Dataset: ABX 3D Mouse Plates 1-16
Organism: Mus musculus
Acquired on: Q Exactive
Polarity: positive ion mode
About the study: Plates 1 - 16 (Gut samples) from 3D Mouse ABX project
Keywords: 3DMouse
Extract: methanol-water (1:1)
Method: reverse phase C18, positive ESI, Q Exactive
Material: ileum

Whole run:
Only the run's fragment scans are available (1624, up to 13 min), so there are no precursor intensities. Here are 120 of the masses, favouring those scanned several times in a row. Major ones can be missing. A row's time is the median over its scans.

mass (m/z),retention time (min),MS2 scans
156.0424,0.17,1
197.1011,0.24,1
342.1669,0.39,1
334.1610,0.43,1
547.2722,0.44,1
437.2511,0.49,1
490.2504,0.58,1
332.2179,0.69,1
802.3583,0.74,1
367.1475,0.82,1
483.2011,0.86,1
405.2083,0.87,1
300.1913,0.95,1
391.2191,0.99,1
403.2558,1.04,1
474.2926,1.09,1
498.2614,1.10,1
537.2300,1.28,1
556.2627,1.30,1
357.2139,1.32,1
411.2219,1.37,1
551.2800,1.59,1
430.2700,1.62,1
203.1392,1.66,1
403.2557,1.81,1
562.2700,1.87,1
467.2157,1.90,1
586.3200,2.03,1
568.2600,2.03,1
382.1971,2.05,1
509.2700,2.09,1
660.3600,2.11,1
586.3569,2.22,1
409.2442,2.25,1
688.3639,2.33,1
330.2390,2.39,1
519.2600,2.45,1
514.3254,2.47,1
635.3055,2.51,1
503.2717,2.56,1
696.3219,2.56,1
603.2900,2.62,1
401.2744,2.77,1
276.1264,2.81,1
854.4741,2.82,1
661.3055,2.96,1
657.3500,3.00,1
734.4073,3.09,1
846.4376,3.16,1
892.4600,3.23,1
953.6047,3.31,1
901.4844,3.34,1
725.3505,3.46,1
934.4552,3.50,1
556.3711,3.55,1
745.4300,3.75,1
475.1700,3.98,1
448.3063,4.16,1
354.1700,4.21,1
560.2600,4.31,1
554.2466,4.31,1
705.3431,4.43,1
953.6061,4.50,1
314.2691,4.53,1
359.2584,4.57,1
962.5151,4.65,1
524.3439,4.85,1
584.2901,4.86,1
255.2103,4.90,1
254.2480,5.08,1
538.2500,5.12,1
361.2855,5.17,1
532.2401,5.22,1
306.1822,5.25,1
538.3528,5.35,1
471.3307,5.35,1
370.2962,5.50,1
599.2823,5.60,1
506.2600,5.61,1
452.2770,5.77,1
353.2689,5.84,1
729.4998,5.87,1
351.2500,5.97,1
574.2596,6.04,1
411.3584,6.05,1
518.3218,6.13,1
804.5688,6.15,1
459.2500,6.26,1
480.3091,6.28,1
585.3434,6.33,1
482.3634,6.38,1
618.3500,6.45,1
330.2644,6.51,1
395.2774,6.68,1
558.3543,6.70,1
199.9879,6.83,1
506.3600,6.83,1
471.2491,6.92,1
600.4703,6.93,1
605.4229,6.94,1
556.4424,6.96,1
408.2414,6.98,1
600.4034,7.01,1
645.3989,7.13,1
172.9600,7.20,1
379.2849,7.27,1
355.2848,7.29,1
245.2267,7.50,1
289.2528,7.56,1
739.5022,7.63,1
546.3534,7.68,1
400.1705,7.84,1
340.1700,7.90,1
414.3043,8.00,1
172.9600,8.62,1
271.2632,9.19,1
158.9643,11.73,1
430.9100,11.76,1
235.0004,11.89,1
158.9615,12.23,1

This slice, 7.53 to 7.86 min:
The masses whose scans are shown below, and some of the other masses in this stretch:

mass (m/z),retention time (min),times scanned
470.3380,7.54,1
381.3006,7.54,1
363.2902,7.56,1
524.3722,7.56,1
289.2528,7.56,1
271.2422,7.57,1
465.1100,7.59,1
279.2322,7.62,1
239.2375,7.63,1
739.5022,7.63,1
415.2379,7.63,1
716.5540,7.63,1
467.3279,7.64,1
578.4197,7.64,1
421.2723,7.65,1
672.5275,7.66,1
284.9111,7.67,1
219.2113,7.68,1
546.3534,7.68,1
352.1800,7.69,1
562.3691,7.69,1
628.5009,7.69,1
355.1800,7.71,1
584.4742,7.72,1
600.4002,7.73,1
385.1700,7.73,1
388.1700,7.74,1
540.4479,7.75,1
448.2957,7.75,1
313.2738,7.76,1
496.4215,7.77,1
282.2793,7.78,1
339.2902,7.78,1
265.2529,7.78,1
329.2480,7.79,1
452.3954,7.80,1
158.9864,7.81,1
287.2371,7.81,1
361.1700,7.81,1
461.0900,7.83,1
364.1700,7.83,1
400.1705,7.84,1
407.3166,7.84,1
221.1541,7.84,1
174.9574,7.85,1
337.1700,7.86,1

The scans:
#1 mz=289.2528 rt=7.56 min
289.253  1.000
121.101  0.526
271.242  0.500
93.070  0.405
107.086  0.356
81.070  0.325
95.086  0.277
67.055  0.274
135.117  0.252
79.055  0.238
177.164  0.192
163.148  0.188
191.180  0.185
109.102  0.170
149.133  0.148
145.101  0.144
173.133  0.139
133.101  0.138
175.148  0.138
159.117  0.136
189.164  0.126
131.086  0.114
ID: Composition C20H33O+; not identified further. Confidence 1.00.
Fragment ions:
  67.055: C5H7+
  79.055: C6H7+
  81.070: C6H9+
  93.070: C7H9+
  95.086: C7H11+
  107.086: C8H11+
  109.102: C8H13+
  121.101: C9H13+
  131.086: C10H11+
  133.101: C10H13+
  135.117: C10H15+
  145.101: C11H13+
  149.133: C11H17+
  159.117: C12H15+
  163.148: C12H19+
  173.133: C13H17+
  175.148: C13H19+
  177.164: C13H21+
  189.164: C14H21+
  191.180: C14H23+ loss of C6H10O
  271.242: C20H31+ loss of H2O
  289.253: C20H33O+ precursor

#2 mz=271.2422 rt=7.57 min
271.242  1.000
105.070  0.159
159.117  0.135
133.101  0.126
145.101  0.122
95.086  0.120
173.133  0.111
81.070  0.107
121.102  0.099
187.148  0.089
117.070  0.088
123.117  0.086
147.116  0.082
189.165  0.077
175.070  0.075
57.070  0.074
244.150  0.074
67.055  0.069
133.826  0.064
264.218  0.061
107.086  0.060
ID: Composition C20H31+; not identified further. Confidence 1.00.
Fragment ions:
  57.070: C4H9+
  67.055: C5H7+
  81.070: C6H9+
  95.086: C7H11+
  105.070: C8H9+
  107.086: C8H11+
  117.070: C9H9+
  121.102: C9H13+
  123.117: C9H15+
  133.101: C10H13+
  145.101: C11H13+
  147.116: C11H15+
  159.117: C12H15+
  173.133: C13H17+ loss of C7H14
  187.148: C14H19+ loss of C6H12
  189.165: C14H21+ loss of C6H10
  271.242: C20H31+ precursor

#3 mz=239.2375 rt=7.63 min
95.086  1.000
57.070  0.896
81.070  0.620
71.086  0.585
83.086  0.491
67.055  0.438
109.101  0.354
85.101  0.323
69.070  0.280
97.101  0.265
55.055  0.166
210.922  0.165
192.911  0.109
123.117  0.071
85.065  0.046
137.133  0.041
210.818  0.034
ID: Composition C16H31O+; not identified further. Confidence 1.00.
Fragment ions:
  55.055: C4H7+
  57.070: C4H9+
  67.055: C5H7+
  69.070: C5H9+
  71.086: C5H11+
  81.070: C6H9+
  83.086: C6H11+
  85.065: C5H9O+
  85.101: C6H13+
  95.086: C7H11+
  97.101: C7H13+
  109.101: C8H13+
  123.117: C9H15+
  137.133: C10H17+

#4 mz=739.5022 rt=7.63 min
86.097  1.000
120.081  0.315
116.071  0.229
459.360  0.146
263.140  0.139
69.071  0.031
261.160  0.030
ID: Likely formula C42H66N4O7 ([M+H]+, ion C42H67N4O7+). Confidence 0.92.
Possible structures for C42H66N4O7 [M+H]+ (probability):
  CCCCCC=CCC=CCCCCCCCC(=O)NC(C(=O)NC(C(=O)NC(Cc1ccccc1)C(=O)N1CCCC1C(=O)O)C(C)CC)C(C)O (in silico) (18%)
  none of these (82%)
Fragment ions:
  86.097: C5H12N+
  116.071: C5H10NO2+
  120.081: C8H10N+
  263.140: C14H19N2O3+
  459.360: C28H47N2O3+

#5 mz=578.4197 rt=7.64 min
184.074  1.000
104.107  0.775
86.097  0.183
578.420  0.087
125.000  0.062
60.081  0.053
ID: [M+H]+ of LPC 22:1, C30H60NO7P (rule-based lipid annotation).
Fragment ions:
  60.081: C3H10N+
  86.097: C5H12N+
  104.107: C5H14NO+
  125.000: C2H6O4P+
  184.074: C5H15NO4P+
  578.420: C30H61NO7P+ precursor

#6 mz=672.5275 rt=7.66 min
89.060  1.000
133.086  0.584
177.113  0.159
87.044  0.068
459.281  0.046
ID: Likely formula C34H70O11 ([M+NH4]+, ion C34H74NO11+). Confidence 0.92.
Possible structures for C34H70O11 [M+NH4]+ (probability):
  CCCCCCCCCCCCCCOCCOCCOCCOCCOCCOCCOCCOCCOCCOCCO (28%)
  CCCCCCCCCCCCC(C)OCCOCCOCCOCCOCCOCCOCCOCCOCCOCCO (in silico) (5%)
  none of these (67%)
Fragment ions:
  87.044: C4H7O2+
  89.060: C4H9O2+
  133.086: C6H13O3+
  177.113: C8H17O4+
  459.281: C20H43O11+

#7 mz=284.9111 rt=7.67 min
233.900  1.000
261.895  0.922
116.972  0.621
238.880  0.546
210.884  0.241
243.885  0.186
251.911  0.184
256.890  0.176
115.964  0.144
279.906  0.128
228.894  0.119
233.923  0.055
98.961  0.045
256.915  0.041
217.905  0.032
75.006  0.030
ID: Reads as inorganic or metal-containing ion. Confidence 0.80.

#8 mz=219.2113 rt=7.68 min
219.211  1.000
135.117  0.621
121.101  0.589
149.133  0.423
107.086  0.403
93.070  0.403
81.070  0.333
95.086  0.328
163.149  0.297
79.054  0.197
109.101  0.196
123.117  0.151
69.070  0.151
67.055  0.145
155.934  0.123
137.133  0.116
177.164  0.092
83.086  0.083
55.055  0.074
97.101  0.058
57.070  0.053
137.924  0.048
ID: Composition C16H27+; not identified further. Confidence 1.00.
Fragment ions:
  55.055: C4H7+
  57.070: C4H9+
  67.055: C5H7+
  69.070: C5H9+
  79.054: C6H7+
  81.070: C6H9+
  83.086: C6H11+
  93.070: C7H9+
  95.086: C7H11+
  97.101: C7H13+
  107.086: C8H11+
  109.101: C8H13+
  121.101: C9H13+ loss of C7H14
  123.117: C9H15+ loss of C7H12
  135.117: C10H15+ loss of C6H12
  137.133: C10H17+ loss of C6H10
  149.133: C11H17+ loss of C5H10
  163.149: C12H19+ loss of C4H8
  177.164: C13H21+ loss of C3H6
  219.211: C16H27+ precursor

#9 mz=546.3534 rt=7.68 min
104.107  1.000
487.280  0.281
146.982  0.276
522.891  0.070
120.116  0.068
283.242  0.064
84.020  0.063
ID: Tentatively the lipid LPC 18:0 (C26H54NO7P, [M+Na]+). Confidence 0.60.
Fragment ions:
  104.107: C5H14NO+
  146.982: C2H5NaO4P+
  283.242: C21H31+
  487.280: C23H45NaO7P+ loss of C3H9N

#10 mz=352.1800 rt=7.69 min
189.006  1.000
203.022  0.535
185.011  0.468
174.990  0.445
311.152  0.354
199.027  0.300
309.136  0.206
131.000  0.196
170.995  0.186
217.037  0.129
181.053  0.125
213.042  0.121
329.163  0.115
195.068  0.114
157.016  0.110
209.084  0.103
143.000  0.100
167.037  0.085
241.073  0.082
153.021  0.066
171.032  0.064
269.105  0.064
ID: Reads as metal adduct ion. Confidence 0.76.

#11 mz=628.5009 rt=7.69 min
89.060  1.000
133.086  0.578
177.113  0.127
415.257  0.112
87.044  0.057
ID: Tentatively CCCCCCCCCCCCCCOCCOCCOCCOCCOCCOCCOCCOCCOCCO or a related isomer (C32H66O10, [M+NH4]+). Confidence 0.66.
Fragment ions:
  87.044: C4H7O2+
  89.060: C4H9O2+
  133.086: C6H13O3+
  177.113: C8H17O4+

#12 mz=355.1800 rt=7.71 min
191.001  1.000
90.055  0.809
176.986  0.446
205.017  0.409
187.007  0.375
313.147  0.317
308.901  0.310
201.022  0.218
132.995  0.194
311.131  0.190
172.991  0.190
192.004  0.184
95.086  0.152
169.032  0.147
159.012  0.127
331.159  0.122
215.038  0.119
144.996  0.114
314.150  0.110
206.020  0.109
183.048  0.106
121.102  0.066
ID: Fragments with one fitting formula: 121.102 C9H13+, 95.086 C7H11+, 90.055 C3H8NO2+. No formula scored well. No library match.

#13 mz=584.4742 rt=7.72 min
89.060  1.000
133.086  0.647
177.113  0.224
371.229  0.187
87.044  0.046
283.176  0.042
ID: Tentatively CCCCCCCCCCCCCCOCCOCCOCCOCCOCCOCCOCCOCCO or a related isomer (C30H62O9, [M+NH4]+). Confidence 0.60.
Fragment ions:
  87.044: C4H7O2+
  89.060: C4H9O2+
  133.086: C6H13O3+
  177.113: C8H17O4+
  283.176: C12H27O7+
  371.229: C16H35O9+

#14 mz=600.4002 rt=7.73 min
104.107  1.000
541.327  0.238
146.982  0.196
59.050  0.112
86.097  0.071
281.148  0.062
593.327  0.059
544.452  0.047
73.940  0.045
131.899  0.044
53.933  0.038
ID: Elutes with scan 5, and the two masses fit one molecule, C30H60NO7P, as [M+H]+ there and [M+Na]+ here. The ion is then C30H60NNaO7P+.
Fragment ions:
  59.050: C3H7O+
  86.097: C5H12N+
  104.107: C5H14NO+
  146.982: C2H5NaO4P+
  541.327: C27H51NaO7P+ loss of C3H9N

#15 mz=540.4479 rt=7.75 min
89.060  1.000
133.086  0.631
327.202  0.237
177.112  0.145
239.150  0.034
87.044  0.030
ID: Tentatively CCCCCCCCCCCCCCOCCOCCOCCOCCOCCOCCOCCO or a related isomer (C28H58O8, [M+NH4]+). Confidence 0.61.
Fragment ions:
  327.202: C14H31O8+

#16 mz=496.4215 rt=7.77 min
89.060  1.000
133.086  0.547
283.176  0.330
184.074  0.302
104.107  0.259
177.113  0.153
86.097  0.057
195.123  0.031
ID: Fragments with one fitting formula: 133.086 C6H13O3+, 104.107 C5H14NO+, 89.060 C4H9O2+, 86.097 C5H12N+. Often a marker: 133.086 (polyethylene glycol unit), 104.107 (choline), 89.060 (polyethylene glycol unit); isomers are possible. No formula scored well. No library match.

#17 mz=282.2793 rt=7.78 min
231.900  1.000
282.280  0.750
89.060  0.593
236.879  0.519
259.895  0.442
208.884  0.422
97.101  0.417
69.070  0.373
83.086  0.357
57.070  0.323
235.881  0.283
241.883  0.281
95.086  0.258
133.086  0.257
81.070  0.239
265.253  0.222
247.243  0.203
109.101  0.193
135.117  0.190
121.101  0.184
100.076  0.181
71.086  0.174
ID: Composition C18H36NO+; not identified further.

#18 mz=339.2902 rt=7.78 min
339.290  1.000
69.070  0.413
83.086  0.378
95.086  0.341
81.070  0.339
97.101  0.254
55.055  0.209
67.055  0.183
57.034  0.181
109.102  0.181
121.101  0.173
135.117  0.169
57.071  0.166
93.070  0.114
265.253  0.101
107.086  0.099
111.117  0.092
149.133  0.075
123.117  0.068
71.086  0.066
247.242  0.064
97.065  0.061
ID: Likely formula C21H40O4 ([M+H-H2O]+, ion C21H39O3+). Confidence 0.98.
Fragment ions:
  55.055: C4H7+
  57.034: C3H5O+
  57.071: C4H9+
  67.055: C5H7+
  69.070: C5H9+
  71.086: C5H11+
  81.070: C6H9+
  83.086: C6H11+
  93.070: C7H9+
  95.086: C7H11+
  97.065: C6H9O+
  97.101: C7H13+
  107.086: C8H11+
  109.102: C8H13+
  111.117: C8H15+
  121.101: C9H13+
  123.117: C9H15+
  135.117: C10H15+
  149.133: C11H17+
  247.242: C18H31+ loss of C3H8O3
  265.253: C18H33O+ loss of C3H6O2
  339.290: C21H39O3+ precursor

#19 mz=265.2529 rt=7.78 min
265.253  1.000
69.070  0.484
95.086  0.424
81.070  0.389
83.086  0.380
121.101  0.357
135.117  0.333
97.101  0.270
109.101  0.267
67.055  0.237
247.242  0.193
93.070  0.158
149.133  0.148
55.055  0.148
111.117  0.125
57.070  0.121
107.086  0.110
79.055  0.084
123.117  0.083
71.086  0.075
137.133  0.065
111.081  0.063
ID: Composition C18H33O+; not identified further. Confidence 1.00.
Fragment ions:
  55.055: C4H7+
  57.070: C4H9+
  67.055: C5H7+
  69.070: C5H9+
  71.086: C5H11+
  79.055: C6H7+
  81.070: C6H9+
  83.086: C6H11+
  93.070: C7H9+
  95.086: C7H11+
  97.101: C7H13+
  107.086: C8H11+
  109.101: C8H13+
  111.081: C7H11O+
  111.117: C8H15+
  121.101: C9H13+
  123.117: C9H15+
  135.117: C10H15+
  137.133: C10H17+
  149.133: C11H17+
  247.242: C18H31+ loss of H2O
  265.253: C18H33O+ precursor

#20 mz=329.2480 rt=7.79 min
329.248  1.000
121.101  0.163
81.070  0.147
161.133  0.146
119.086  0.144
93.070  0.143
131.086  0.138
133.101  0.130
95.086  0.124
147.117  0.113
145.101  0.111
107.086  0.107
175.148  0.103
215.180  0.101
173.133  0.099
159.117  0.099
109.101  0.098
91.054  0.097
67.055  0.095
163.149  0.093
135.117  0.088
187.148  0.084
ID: Composition C22H33O2+; not identified further. Confidence 1.00. Class: Fatty Acyls.
Fragment ions:
  67.055: C5H7+
  81.070: C6H9+
  91.054: C7H7+
  93.070: C7H9+
  95.086: C7H11+
  107.086: C8H11+
  109.101: C8H13+
  119.086: C9H11+
  121.101: C9H13+
  131.086: C10H11+
  133.101: C10H13+
  135.117: C10H15+
  145.101: C11H13+
  147.117: C11H15+
  159.117: C12H15+
  161.133: C12H17+
  163.149: C12H19+
  173.133: C13H17+
  175.148: C13H19+
  187.148: C14H19+
  215.180: C16H23+
  329.248: C22H33O2+ precursor

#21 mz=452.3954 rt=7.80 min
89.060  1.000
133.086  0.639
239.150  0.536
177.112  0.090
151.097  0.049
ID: [M+NH4]+ of C24H50O6; probably CCCCCCCCCCCCCCOCCOCCOCCOCCOCCO or a near isomer. Confidence 0.75.
Fragment ions:
  151.097: C6H15O4+
  239.150: C10H23O6+

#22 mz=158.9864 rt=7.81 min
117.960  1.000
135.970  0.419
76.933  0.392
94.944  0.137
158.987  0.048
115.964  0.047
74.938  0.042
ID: Reads as inorganic or metal-containing ion. Confidence 0.80.

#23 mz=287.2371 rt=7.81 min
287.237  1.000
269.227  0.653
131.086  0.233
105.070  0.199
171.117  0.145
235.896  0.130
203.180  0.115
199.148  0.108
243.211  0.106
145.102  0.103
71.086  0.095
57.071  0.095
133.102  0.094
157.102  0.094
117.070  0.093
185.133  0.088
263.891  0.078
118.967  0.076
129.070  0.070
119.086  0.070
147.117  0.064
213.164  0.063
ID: Composition C20H31O+; not identified further. Confidence 1.00.
Fragment ions:
  57.071: C4H9+
  71.086: C5H11+
  105.070: C8H9+
  117.070: C9H9+
  119.086: C9H11+
  129.070: C10H9+
  131.086: C10H11+
  133.102: C10H13+
  145.102: C11H13+
  147.117: C11H15+
  157.102: C12H13+
  171.117: C13H15+
  185.133: C14H17+
  199.148: C15H19+ loss of C5H12O
  203.180: C15H23+ loss of C5H8O
  213.164: C16H21+ loss of C4H10O
  243.211: C18H27+ loss of C2H4O
  269.227: C20H29+ loss of H2O
  287.237: C20H31O+ precursor

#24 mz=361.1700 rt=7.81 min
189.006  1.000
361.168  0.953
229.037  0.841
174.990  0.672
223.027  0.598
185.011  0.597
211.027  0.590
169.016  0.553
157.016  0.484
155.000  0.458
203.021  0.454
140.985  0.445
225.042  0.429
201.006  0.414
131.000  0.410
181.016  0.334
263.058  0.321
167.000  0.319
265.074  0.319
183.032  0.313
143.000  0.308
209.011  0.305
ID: Likely nickel adduct ion: NiC17H35O2S+. Confidence 0.69.

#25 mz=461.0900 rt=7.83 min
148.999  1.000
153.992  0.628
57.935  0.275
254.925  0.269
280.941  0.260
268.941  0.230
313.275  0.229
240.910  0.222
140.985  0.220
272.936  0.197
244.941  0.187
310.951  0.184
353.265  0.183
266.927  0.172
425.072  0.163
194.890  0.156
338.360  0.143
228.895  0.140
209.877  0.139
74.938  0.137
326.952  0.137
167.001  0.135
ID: Reads as inorganic or metal-containing ion. Confidence 0.65.

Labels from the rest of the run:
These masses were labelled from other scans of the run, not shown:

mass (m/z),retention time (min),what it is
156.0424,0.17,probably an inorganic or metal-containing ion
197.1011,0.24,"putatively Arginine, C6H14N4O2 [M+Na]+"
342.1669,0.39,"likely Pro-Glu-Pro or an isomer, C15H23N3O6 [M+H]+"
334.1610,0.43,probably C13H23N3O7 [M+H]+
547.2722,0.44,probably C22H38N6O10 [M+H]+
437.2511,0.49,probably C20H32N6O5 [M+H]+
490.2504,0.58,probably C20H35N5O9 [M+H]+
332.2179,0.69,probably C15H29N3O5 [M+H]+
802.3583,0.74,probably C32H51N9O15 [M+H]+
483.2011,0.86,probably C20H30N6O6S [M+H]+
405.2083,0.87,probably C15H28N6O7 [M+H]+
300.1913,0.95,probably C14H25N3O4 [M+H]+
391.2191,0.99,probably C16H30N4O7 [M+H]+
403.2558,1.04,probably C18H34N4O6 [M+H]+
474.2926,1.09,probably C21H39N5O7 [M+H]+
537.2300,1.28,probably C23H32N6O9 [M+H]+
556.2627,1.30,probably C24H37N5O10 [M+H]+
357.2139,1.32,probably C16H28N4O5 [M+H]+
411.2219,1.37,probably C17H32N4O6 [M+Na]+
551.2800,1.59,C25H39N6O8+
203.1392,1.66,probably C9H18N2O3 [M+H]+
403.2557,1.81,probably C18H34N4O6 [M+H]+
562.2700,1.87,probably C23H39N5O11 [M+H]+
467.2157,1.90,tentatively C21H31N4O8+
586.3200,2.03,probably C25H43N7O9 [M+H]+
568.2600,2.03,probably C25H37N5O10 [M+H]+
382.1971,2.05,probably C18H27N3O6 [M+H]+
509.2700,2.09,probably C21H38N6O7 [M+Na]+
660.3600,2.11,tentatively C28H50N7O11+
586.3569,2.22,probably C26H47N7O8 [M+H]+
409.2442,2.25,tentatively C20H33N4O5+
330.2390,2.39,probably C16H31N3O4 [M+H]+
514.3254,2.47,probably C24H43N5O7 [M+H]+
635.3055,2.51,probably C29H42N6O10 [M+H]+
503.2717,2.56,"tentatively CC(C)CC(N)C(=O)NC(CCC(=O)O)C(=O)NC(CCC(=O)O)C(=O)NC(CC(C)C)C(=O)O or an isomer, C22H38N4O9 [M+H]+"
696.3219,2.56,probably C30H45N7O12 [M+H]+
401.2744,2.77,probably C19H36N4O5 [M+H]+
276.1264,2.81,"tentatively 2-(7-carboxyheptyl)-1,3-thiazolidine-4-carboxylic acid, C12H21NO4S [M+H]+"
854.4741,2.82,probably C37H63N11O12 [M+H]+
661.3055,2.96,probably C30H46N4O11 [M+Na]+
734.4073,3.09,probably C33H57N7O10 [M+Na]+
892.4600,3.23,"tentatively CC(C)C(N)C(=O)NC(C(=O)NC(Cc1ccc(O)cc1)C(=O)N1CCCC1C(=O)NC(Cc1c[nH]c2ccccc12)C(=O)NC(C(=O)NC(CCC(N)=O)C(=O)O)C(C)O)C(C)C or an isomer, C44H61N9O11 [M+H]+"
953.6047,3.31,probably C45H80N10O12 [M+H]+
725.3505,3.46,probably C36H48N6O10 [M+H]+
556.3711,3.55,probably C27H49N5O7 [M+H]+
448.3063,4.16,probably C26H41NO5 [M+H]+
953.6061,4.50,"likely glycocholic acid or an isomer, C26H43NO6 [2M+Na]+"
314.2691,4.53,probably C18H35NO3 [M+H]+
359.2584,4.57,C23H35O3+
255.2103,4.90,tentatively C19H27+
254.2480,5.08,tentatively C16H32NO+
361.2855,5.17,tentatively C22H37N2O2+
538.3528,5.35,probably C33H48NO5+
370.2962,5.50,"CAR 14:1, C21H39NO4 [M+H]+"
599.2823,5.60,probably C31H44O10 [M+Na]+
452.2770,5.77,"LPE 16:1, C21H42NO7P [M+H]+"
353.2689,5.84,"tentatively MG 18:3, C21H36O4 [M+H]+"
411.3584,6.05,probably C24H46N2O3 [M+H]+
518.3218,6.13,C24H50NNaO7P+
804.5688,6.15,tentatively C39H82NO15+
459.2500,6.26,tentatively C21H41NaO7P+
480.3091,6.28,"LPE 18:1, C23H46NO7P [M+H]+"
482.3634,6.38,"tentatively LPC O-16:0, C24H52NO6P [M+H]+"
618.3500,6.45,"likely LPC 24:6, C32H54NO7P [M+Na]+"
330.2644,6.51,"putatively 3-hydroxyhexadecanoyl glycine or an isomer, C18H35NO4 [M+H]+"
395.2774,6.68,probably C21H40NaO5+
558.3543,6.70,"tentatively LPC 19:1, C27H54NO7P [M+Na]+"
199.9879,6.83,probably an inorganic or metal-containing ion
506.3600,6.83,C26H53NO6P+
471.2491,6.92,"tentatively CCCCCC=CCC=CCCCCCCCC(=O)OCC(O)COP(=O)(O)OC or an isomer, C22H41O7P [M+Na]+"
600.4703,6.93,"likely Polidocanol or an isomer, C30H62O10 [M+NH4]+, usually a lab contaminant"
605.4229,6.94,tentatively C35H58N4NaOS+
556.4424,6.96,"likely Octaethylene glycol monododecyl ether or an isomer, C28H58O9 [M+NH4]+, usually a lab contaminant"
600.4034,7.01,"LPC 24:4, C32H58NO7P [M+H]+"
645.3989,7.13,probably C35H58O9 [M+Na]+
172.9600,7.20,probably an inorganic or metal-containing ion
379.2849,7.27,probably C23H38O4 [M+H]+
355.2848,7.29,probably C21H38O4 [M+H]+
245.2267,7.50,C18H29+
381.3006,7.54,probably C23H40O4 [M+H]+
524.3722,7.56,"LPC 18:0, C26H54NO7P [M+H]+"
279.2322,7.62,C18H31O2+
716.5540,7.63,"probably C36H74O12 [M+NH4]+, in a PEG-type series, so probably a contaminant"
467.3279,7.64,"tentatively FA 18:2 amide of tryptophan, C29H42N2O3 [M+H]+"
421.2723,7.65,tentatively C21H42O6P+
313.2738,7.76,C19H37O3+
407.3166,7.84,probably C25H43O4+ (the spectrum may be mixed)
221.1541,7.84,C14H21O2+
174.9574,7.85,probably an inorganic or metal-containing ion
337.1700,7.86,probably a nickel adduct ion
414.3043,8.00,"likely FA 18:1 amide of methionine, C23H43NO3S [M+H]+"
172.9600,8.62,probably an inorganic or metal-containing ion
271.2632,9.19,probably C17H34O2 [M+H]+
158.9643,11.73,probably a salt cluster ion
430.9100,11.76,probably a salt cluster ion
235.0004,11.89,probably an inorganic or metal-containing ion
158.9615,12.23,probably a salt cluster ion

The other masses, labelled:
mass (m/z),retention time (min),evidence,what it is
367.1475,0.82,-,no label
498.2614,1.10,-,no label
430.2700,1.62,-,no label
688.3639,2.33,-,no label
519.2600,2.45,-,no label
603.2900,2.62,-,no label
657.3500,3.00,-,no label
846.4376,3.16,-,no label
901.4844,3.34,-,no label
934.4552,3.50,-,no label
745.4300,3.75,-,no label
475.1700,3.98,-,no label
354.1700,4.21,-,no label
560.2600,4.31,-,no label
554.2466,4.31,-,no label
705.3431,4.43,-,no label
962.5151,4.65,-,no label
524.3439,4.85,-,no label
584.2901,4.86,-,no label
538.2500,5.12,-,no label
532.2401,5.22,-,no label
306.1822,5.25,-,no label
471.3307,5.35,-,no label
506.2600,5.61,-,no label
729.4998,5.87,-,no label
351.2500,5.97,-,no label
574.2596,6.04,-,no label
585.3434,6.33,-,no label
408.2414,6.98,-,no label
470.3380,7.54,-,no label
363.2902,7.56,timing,probably [M+H-H2O]+ of the molecule that gives 381.3006 (C23H40O4)
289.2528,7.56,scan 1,C20H33O+
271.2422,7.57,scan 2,C20H31+
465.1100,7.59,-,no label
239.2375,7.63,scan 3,C16H31O+
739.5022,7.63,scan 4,probably C42H66N4O7 [M+H]+
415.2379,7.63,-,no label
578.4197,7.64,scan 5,"LPC 22:1, C30H60NO7P [M+H]+"
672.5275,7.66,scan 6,"probably C34H70O11 [M+NH4]+, in a PEG-type series, so probably a contaminant"
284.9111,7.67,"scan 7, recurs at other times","probably an inorganic or metal-containing ion (perhaps background, or a peak's tail)"
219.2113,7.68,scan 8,C16H27+
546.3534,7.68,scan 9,"tentatively LPC 18:0, C26H54NO7P [M+Na]+"
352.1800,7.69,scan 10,probably a metal adduct ion
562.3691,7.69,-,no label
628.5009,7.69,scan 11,"tentatively CCCCCCCCCCCCCCOCCOCCOCCOCCOCCOCCOCCOCCOCCO or an isomer, C32H66O10 [M+NH4]+, usually a lab contaminant"
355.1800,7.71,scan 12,no label
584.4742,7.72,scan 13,"tentatively CCCCCCCCCCCCCCOCCOCCOCCOCCOCCOCCOCCOCCO or an isomer, C30H62O9 [M+NH4]+, usually a lab contaminant"
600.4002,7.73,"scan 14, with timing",probably [M+Na]+ of the molecule that gives 578.4197 (LPC 22:1)
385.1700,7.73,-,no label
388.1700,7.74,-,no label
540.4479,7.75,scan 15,"tentatively CCCCCCCCCCCCCCOCCOCCOCCOCCOCCOCCOCCO or an isomer, C28H58O8 [M+NH4]+, usually a lab contaminant"
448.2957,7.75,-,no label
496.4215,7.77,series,"likely a PEG-type polymer or detergent, one of a series 44.026 Da apart in neutral mass"
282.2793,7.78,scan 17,probably C18H36NO+
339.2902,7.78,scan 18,probably C21H40O4 [M+H-H2O]+
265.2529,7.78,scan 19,C18H33O+
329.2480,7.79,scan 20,C22H33O2+
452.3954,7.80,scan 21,"likely CCCCCCCCCCCCCCOCCOCCOCCOCCOCCO or an isomer, C24H50O6 [M+NH4]+, usually a lab contaminant"
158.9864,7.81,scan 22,probably an inorganic or metal-containing ion
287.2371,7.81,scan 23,C20H31O+
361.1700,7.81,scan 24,probably a nickel adduct ion
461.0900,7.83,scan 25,probably an inorganic or metal-containing ion
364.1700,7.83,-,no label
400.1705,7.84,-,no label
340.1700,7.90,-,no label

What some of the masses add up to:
- At 7.54 min, 2 masses probably come from one molecule, C23H40O4: 381.3006 [M+H]+ and 363.2902 [M+H-H2O]+.
- At 7.64 min, 2 masses probably come from one molecule, LPC 22:1 (C30H60NO7P): 578.4197 [M+H]+ and 600.4002 [M+Na]+.